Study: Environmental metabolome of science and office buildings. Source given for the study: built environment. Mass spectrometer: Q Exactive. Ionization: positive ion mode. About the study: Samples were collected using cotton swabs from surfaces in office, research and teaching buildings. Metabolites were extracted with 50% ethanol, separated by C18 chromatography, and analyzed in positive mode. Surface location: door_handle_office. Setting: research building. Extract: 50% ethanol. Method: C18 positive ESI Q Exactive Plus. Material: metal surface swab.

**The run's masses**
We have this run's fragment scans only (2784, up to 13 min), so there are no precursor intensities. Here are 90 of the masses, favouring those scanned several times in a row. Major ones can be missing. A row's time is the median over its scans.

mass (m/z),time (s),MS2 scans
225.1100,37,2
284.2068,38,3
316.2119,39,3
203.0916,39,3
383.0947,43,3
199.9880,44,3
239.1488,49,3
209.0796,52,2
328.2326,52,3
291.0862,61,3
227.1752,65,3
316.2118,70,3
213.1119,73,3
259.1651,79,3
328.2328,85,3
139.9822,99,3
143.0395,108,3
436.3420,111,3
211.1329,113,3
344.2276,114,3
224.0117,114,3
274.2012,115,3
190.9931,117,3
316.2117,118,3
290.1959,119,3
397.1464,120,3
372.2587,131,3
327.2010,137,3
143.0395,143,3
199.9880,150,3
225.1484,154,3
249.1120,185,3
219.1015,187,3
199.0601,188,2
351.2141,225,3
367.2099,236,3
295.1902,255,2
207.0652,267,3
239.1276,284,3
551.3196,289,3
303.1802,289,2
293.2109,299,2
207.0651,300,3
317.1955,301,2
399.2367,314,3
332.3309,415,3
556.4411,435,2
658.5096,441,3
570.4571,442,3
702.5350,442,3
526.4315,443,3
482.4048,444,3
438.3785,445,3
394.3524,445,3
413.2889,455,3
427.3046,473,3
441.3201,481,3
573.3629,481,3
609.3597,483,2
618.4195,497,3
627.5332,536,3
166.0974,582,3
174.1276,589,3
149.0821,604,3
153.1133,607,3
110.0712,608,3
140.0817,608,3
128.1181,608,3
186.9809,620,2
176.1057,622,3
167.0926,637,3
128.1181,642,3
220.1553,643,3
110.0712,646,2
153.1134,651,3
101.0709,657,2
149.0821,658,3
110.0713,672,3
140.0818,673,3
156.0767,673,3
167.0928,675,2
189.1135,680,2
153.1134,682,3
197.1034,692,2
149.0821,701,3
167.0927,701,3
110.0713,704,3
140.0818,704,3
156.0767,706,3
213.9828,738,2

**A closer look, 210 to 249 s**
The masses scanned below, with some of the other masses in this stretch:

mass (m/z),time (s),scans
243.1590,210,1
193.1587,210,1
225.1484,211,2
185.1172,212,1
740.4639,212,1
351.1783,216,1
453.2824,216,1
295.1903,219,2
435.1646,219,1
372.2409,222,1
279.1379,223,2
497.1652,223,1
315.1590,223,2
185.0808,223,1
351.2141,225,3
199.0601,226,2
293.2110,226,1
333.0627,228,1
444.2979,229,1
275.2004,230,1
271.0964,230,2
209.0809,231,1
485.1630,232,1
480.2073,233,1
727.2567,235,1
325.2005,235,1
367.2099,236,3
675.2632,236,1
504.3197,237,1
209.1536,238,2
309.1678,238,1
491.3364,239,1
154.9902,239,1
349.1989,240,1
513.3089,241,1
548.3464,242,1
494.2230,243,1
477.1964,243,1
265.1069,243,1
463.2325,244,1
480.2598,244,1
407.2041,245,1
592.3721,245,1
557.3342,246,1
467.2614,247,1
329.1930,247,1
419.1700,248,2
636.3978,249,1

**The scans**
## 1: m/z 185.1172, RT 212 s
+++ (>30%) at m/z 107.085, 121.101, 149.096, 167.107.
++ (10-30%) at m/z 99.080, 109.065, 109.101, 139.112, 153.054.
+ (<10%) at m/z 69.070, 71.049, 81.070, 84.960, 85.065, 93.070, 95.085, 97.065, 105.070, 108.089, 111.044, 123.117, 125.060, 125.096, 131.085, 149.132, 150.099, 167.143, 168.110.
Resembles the [M+H]+ spectrum of Loliolide (CC1(C)CC(O)CC2(C)OC(=O)C=C12, m/z 197.1172); the precursor differs by -C. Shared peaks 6, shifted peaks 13. Likely C10H16O3, observed as [M+H]+. The link is tentative.
Assigned peaks: 167.107 = C10H15O2+; 149.096 = C10H13O+; 139.112 = C9H15O+; 131.085 = C10H11+; 125.096 = C8H13O+; 125.060 = C7H9O2+; 123.117 = C9H15+; 121.101 = C9H13+; 111.044 = C6H7O2+; 109.101 = C8H13+; 109.065 = C7H9O+; 107.085 = C8H11+; 105.070 = C8H9+; 97.065 = C6H9O+; 95.085 = C7H11+; 93.070 = C7H9+; 81.070 = C6H9+; 71.049 = C4H7O+; 69.070 = C5H9+

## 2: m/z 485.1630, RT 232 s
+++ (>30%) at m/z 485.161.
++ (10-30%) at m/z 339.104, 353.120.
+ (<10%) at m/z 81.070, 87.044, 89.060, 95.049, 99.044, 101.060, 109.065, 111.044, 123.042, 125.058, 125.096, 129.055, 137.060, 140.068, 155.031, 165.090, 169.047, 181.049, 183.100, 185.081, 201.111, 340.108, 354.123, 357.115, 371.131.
Likely formula C20H30O12 ([M+Na]+, ion C20H30NaO12+).
Assigned peaks: 485.161 = C20H30NaO12+ precursor; 371.131 = C15H24NaO9+; 357.115 = C14H22NaO9+; 353.120 = C15H22NaO8+; 339.104 = C14H20NaO8+; 185.081 = C9H13O4+; 181.049 = C9H9O4+; 169.047 = C6H10NaO4+; 155.031 = C5H8NaO4+; 137.060 = C8H9O2+; 129.055 = C6H9O3+; 125.058 = C5H10NaO2+; 123.042 = C5H8NaO2+; 111.044 = C6H7O2+; 101.060 = C5H9O2+; 99.044 = C5H7O2+; 89.060 = C4H9O2+

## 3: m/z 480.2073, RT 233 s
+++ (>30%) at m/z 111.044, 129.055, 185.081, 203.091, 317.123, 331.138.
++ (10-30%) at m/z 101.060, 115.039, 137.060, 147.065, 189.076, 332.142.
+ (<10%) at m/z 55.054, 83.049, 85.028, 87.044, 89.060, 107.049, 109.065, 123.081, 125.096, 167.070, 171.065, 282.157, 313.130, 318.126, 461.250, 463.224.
Appears at about the same time as scan 2, and the two masses fit one molecule, C20H30O12, as [M+Na]+ there and [M+NH4]+ here. The ion is then C20H34NO12+.
Assigned peaks: 331.138 = C15H23O8+; 317.123 = C14H21O8+; 203.091 = C9H15O5+; 189.076 = C8H13O5+; 185.081 = C9H13O4+; 171.065 = C8H11O4+; 167.070 = C9H11O3+; 147.065 = C6H11O4+; 137.060 = C8H9O2+; 129.055 = C6H9O3+; 125.096 = C8H13O+; 123.081 = C8H11O+; 115.039 = C5H7O3+; 111.044 = C6H7O2+; 109.065 = C7H9O+; 101.060 = C5H9O2+; 89.060 = C4H9O2+; 87.044 = C4H7O2+; 85.028 = C4H5O2+; 83.049 = C5H7O+

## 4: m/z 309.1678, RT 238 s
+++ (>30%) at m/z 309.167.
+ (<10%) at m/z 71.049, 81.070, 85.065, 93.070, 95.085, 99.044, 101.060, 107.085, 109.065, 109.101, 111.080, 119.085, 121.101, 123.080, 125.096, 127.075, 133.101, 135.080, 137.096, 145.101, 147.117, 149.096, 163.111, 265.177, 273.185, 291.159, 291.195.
Tentative composition C15H26NaO5+. The call may need more than this one scan.
Assigned peaks: 309.167 = C15H26NaO5+ precursor; 265.177 = C14H26NaO3+; 163.111 = C11H15O+; 149.096 = C10H13O+; 147.117 = C11H15+; 145.101 = C11H13+; 137.096 = C9H13O+; 135.080 = C9H11O+; 133.101 = C10H13+; 127.075 = C7H11O2+; 125.096 = C8H13O+; 123.080 = C8H11O+; 121.101 = C9H13+; 119.085 = C9H11+; 111.080 = C7H11O+; 109.101 = C8H13+; 109.065 = C7H9O+; 107.085 = C8H11+; 101.060 = C5H9O2+; 99.044 = C5H7O2+; 95.085 = C7H11+; 93.070 = C7H9+; 85.065 = C5H9O+; 81.070 = C6H9+; 71.049 = C4H7O+

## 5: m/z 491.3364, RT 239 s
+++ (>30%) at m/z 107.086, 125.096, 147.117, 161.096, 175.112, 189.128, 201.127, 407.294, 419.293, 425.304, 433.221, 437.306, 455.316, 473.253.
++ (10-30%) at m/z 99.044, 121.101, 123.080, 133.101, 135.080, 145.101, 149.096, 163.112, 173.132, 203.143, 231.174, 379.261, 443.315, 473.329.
Ion formula C29H47O6+; adduct and structure open.
Assigned peaks: 455.316 = C29H43O4+; 443.315 = C28H43O4+; 437.306 = C29H41O3+; 425.304 = C28H41O3+; 419.293 = C29H39O2+; 407.294 = C28H39O2+; 231.174 = C16H23O+; 203.143 = C14H19O+; 201.127 = C14H17O+; 189.128 = C13H17O+; 175.112 = C12H15O+; 173.132 = C13H17+; 163.112 = C11H15O+; 161.096 = C11H13O+; 149.096 = C10H13O+; 147.117 = C11H15+; 145.101 = C11H13+; 135.080 = C9H11O+; 133.101 = C10H13+; 125.096 = C8H13O+; 123.080 = C8H11O+; 121.101 = C9H13+; 107.086 = C8H11+; 99.044 = C5H7O2+

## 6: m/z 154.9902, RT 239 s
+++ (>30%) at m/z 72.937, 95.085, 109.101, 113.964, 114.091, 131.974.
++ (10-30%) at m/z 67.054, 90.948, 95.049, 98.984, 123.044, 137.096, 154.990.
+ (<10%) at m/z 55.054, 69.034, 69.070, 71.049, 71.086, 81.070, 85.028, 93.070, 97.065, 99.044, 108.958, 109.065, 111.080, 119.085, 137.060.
Probably not a sample metabolite as such: iron adduct ion, FeC4H7N2O+.

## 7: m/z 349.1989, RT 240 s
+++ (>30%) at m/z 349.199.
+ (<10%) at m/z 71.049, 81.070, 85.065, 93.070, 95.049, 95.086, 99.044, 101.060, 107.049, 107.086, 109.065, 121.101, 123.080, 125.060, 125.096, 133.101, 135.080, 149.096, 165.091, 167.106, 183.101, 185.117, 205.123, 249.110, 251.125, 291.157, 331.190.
Tentative composition C18H30NaO5+. A better scan would help confirm this.
Assigned peaks: 349.199 = C18H30NaO5+ precursor; 291.157 = C15H24NaO4+; 251.125 = C12H20NaO4+; 249.110 = C12H18NaO4+; 205.123 = C13H17O2+; 185.117 = C10H17O3+; 183.101 = C10H15O3+; 167.106 = C10H15O2+; 165.091 = C10H13O2+; 149.096 = C10H13O+; 135.080 = C9H11O+; 133.101 = C10H13+; 125.096 = C8H13O+; 125.060 = C7H9O2+; 123.080 = C8H11O+; 121.101 = C9H13+; 109.065 = C7H9O+; 107.086 = C8H11+; 107.049 = C7H7O+; 101.060 = C5H9O2+; 99.044 = C5H7O2+; 95.086 = C7H11+; 95.049 = C6H7O+; 93.070 = C7H9+; 85.065 = C5H9O+; 81.070 = C6H9+; 71.049 = C4H7O+

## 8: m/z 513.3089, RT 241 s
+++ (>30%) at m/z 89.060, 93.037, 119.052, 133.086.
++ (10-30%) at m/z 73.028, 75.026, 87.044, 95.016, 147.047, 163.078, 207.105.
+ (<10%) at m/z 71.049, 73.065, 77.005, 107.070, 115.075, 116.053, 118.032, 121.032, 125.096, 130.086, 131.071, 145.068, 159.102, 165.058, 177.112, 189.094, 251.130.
Candidate ion formulas, none certain: C24H49O9S+, score 0.38. Low-mass fragments fit 133.086 C6H13O3+, 115.075 C6H11O2+, 89.060 C4H9O2+, 87.044 C4H7O2+, 73.028 C3H5O2+, 71.049 C4H7O+.

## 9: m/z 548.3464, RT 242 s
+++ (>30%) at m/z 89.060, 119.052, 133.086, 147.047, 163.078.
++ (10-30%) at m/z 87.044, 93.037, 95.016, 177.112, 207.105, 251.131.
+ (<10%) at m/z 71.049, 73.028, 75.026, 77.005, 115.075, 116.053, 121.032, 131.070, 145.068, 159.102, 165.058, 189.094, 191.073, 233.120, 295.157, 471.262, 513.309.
Low-mass fragments fit 159.102 C8H15O3+, 133.086 C6H13O3+, 115.075 C6H11O2+, 89.060 C4H9O2+, 87.044 C4H7O2+, 73.028 C3H5O2+, 71.049 C4H7O+.

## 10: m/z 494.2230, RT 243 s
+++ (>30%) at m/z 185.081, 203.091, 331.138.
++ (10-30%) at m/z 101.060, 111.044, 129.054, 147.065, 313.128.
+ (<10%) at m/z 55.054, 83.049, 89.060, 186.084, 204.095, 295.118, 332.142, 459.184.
[M+NH4]+ of C21H32O12; best candidate, uncertain: O=C(O)CCCCC(=O)OCC(COC(=O)CCCCC(=O)O)OC(=O)CCCCC(=O)O.
Chance of each structure for C21H32O12 [M+NH4]+: O=C(O)CCCCC(=O)OCC(COC(=O)CCCCC(=O)O)OC(=O)CCCCC(=O)O, p=70%; something else, p=30%
Assigned peaks: 331.138 = C15H23O8+; 313.128 = C15H21O7+; 203.091 = C9H15O5+; 185.081 = C9H13O4+; 147.065 = C6H11O4+; 129.054 = C6H9O3+; 111.044 = C6H7O2+; 101.060 = C5H9O2+

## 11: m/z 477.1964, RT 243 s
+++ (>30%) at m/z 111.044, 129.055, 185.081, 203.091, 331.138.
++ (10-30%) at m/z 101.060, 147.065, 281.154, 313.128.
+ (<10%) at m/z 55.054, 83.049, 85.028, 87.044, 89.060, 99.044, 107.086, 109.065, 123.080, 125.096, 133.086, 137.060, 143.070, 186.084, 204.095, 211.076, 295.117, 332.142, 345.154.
Appears at about the same time as scan 10, and together they fit one molecule, C21H32O12, as [M+NH4]+ there and [M+H]+ here. [M+H]+ of C21H32O12; best candidate, uncertain: O=C(O)CCCCC(=O)OCC(COC(=O)CCCCC(=O)O)OC(=O)CCCCC(=O)O.
Chance of each structure for C21H32O12 [M+H]+: O=C(O)CCCCC(=O)OCC(COC(=O)CCCCC(=O)O)OC(=O)CCCCC(=O)O, p=69%; something else, p=31%
Assigned peaks: 331.138 = C15H23O8+; 313.128 = C15H21O7+; 295.117 = C15H19O6+; 281.154 = C19H21O2+; 203.091 = C9H15O5+; 185.081 = C9H13O4+; 147.065 = C6H11O4+; 129.055 = C6H9O3+; 125.096 = C8H13O+; 123.080 = C8H11O+; 111.044 = C6H7O2+; 101.060 = C5H9O2+; 89.060 = C4H9O2+; 83.049 = C5H7O+; 55.054 = C4H7+

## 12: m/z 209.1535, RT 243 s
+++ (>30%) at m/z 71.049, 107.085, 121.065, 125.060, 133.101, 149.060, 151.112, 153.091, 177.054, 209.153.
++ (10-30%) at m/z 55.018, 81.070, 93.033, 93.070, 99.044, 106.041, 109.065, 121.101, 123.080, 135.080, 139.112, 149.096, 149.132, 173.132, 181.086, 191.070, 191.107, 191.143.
Likely formula C13H20O2 ([M+H]+, ion C13H21O2+).
Assigned peaks: 209.153 = C13H21O2+ precursor; 191.143 = C13H19O+; 173.132 = C13H17+; 153.091 = C9H13O2+; 151.112 = C10H15O+; 149.132 = C11H17+; 149.096 = C10H13O+; 139.112 = C9H15O+; 135.080 = C9H11O+; 133.101 = C10H13+; 125.060 = C7H9O2+; 123.080 = C8H11O+; 121.101 = C9H13+; 121.065 = C8H9O+; 109.065 = C7H9O+; 107.085 = C8H11+; 106.041 = C7H6O+•; 99.044 = C5H7O2+; 93.070 = C7H9+; 93.033 = C6H5O+; 81.070 = C6H9+; 71.049 = C4H7O+; 55.018 = C3H3O+

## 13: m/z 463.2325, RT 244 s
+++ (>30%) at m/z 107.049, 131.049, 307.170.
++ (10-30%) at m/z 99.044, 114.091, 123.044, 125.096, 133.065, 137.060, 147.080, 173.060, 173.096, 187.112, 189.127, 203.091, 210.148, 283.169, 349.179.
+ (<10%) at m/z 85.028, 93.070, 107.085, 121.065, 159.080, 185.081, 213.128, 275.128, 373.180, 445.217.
Precursor loses C6H12O6 to 283.169. Low-mass fragments fit 137.060 C8H9O2+, 125.096 C8H13O+, 123.044 C7H7O2+, 121.065 C8H9O+, 114.091 C6H12NO+, 107.085 C8H11+, 107.049 C7H7O+, 99.044 C5H7O2+, 93.070 C7H9+, 85.028 C4H5O2+.

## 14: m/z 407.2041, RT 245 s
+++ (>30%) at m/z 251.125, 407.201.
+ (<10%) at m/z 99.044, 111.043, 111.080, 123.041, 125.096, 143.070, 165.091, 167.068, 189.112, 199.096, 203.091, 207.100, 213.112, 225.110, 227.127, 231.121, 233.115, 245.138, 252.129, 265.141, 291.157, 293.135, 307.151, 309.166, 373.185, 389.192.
Candidate ion formulas, none certain: C20H32NaO7+, score 0.57. Top candidate: [M+Na]+ of C20H32O7. Under C20H32NaO7+: peaks explained: 389.192 C20H30NaO6+, 293.135 C14H22NaO5+, 265.141 C13H22NaO4+, 251.125 C12H20NaO4+, 245.138 C12H21O5+, 233.115 C12H18NaO3+, 227.127 C12H19O4+, 213.112 C11H17O4+, 189.112 C9H17O4+, 167.068 C7H12NaO3+, 125.096 C8H13O+.

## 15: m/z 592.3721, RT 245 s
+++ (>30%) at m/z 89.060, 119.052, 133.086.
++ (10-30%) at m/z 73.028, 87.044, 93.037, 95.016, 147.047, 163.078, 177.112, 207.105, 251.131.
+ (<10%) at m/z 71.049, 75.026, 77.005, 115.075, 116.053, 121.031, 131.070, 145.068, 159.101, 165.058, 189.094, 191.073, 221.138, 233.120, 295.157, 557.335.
Low-mass fragments fit 159.101 C8H15O3+, 133.086 C6H13O3+, 115.075 C6H11O2+, 89.060 C4H9O2+, 87.044 C4H7O2+, 73.028 C3H5O2+, 71.049 C4H7O+.

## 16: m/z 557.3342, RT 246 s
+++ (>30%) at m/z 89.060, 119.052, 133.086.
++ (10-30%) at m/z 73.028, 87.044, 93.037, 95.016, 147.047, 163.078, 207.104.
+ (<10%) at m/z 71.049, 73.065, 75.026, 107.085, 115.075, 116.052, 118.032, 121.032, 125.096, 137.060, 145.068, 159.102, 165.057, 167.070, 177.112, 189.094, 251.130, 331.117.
Low-mass fragments fit 159.102 C8H15O3+, 133.086 C6H13O3+, 115.075 C6H11O2+, 89.060 C4H9O2+, 87.044 C4H7O2+, 73.028 C3H5O2+, 71.049 C4H7O+.

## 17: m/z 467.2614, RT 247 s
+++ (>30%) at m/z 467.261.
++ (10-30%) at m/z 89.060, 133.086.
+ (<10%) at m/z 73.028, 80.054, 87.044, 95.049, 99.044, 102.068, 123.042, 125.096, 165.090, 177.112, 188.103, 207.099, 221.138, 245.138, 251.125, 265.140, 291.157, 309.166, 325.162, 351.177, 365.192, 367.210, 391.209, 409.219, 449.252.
Likely formula C23H40O8 ([M+Na]+, ion C23H40NaO8+).
Assigned peaks: 467.261 = C23H40NaO8+ precursor; 449.252 = C23H38NaO7+; 409.219 = C20H34NaO7+; 391.209 = C20H32NaO6+; 367.210 = C18H32NaO6+; 351.177 = C17H28NaO6+; 325.162 = C15H26NaO6+; 309.166 = C15H26NaO5+; 291.157 = C15H24NaO4+; 265.140 = C13H22NaO4+; 251.125 = C12H20NaO4+; 245.138 = C12H21O5+; 221.138 = C10H21O5+; 207.099 = C10H16NaO3+; 177.112 = C8H17O4+; 165.090 = C10H13O2+; 133.086 = C6H13O3+; 125.096 = C8H13O+; 123.042 = C5H8NaO2+; 99.044 = C5H7O2+; 95.049 = C6H7O+; 89.060 = C4H9O2+; 87.044 = C4H7O2+; 73.028 = C3H5O2+

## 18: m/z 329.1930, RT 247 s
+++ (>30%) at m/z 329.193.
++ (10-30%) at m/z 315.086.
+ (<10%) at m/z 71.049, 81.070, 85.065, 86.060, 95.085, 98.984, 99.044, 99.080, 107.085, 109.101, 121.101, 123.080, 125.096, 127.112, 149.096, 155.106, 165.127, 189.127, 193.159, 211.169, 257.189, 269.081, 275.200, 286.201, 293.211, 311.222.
Likely formula C15H30O6 ([M+Na]+, ion C15H30NaO6+). Another ion of the same compound would help confirm this.
Assigned peaks: 329.193 = C15H30NaO6+ precursor; 211.169 = C13H23O2+; 193.159 = C13H21O+; 189.127 = C13H17O+; 165.127 = C11H17O+; 155.106 = C9H15O2+; 149.096 = C10H13O+; 127.112 = C8H15O+; 125.096 = C8H13O+; 123.080 = C8H11O+; 121.101 = C9H13+; 109.101 = C8H13+; 107.085 = C8H11+; 99.080 = C6H11O+; 99.044 = C5H7O2+; 95.085 = C7H11+; 85.065 = C5H9O+; 81.070 = C6H9+; 71.049 = C4H7O+

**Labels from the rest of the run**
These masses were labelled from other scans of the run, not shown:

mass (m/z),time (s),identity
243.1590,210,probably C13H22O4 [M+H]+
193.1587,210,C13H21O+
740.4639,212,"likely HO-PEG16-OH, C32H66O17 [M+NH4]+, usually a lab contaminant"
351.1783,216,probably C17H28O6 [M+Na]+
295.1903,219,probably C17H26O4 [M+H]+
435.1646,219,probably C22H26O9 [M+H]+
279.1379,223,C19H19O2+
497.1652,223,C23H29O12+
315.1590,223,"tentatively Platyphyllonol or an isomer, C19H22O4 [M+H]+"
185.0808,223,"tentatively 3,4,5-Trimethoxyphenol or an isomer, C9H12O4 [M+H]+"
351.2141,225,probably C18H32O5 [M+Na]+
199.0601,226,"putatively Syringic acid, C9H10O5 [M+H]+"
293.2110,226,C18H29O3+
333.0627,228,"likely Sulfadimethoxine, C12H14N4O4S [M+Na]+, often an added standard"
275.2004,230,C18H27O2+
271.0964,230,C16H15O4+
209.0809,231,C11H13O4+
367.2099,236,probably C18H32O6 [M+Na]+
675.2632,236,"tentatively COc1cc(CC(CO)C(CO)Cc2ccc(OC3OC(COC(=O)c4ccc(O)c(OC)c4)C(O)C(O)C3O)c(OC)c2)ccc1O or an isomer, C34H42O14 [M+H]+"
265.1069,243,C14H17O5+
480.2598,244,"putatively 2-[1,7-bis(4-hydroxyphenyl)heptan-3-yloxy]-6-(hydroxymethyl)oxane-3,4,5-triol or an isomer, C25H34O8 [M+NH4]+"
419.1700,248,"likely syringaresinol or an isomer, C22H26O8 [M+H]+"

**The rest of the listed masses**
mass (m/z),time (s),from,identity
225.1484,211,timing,probably [M+H-H2O]+ of the molecule that gives 243.1590 (C13H22O4)
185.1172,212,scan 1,probably C10H16O3 [M+H]+
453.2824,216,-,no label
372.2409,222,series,"probably a PEG-type polymer or detergent, one of a series 44.026 Da apart in neutral mass"
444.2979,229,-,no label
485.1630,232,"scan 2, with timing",probably [M+Na]+ of the molecule that gives 480.2073 (C20H30O12)
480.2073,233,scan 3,probably C20H30O12 [M+NH4]+
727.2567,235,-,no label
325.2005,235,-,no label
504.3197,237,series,"probably a PEG-type polymer or detergent, one of a series 44.026 Da apart in neutral mass"
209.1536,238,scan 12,probably C13H20O2 [M+H]+
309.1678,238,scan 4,tentatively C15H26NaO5+
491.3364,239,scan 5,C29H47O6+
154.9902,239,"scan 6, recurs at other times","probably an iron adduct ion (perhaps background, or a peak's tail)"
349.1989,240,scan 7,tentatively C18H30NaO5+
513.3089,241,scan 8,no label
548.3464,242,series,"probably a PEG-type polymer or detergent, one of a series 44.026 Da apart in neutral mass"
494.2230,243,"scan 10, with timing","probably [M+NH4]+ of the molecule that gives 477.1964 (C21H32O12), usually a lab contaminant"
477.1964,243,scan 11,"tentatively O=C(O)CCCCC(=O)OCC(COC(=O)CCCCC(=O)O)OC(=O)CCCCC(=O)O, C21H32O12 [M+H]+, usually a lab contaminant"
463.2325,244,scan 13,no label
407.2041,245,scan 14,no label
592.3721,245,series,"probably a PEG-type polymer or detergent, one of a series 44.026 Da apart in neutral mass"
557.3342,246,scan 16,no label
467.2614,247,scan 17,probably C23H40O8 [M+Na]+
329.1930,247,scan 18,probably C15H30O6 [M+Na]+
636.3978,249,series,"probably a PEG-type polymer or detergent, one of a series 44.026 Da apart in neutral mass"

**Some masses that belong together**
- At 210 s, 2 masses probably come from one molecule, C13H22O4: 243.1590 [M+H]+ and 225.1484 [M+H-H2O]+.
- At 233 s, 2 masses probably come from one molecule, C20H30O12: 480.2073 [M+NH4]+ and 485.1630 [M+Na]+.
- At 243 s, 2 masses probably come from one molecule, tentatively O=C(O)CCCCC(=O)OCC(COC(=O)CCCCC(=O)O)OC(=O)CCCCC(=O)O (C21H32O12), usually a lab contaminant: 477.1964 [M+H]+ and 494.2230 [M+NH4]+.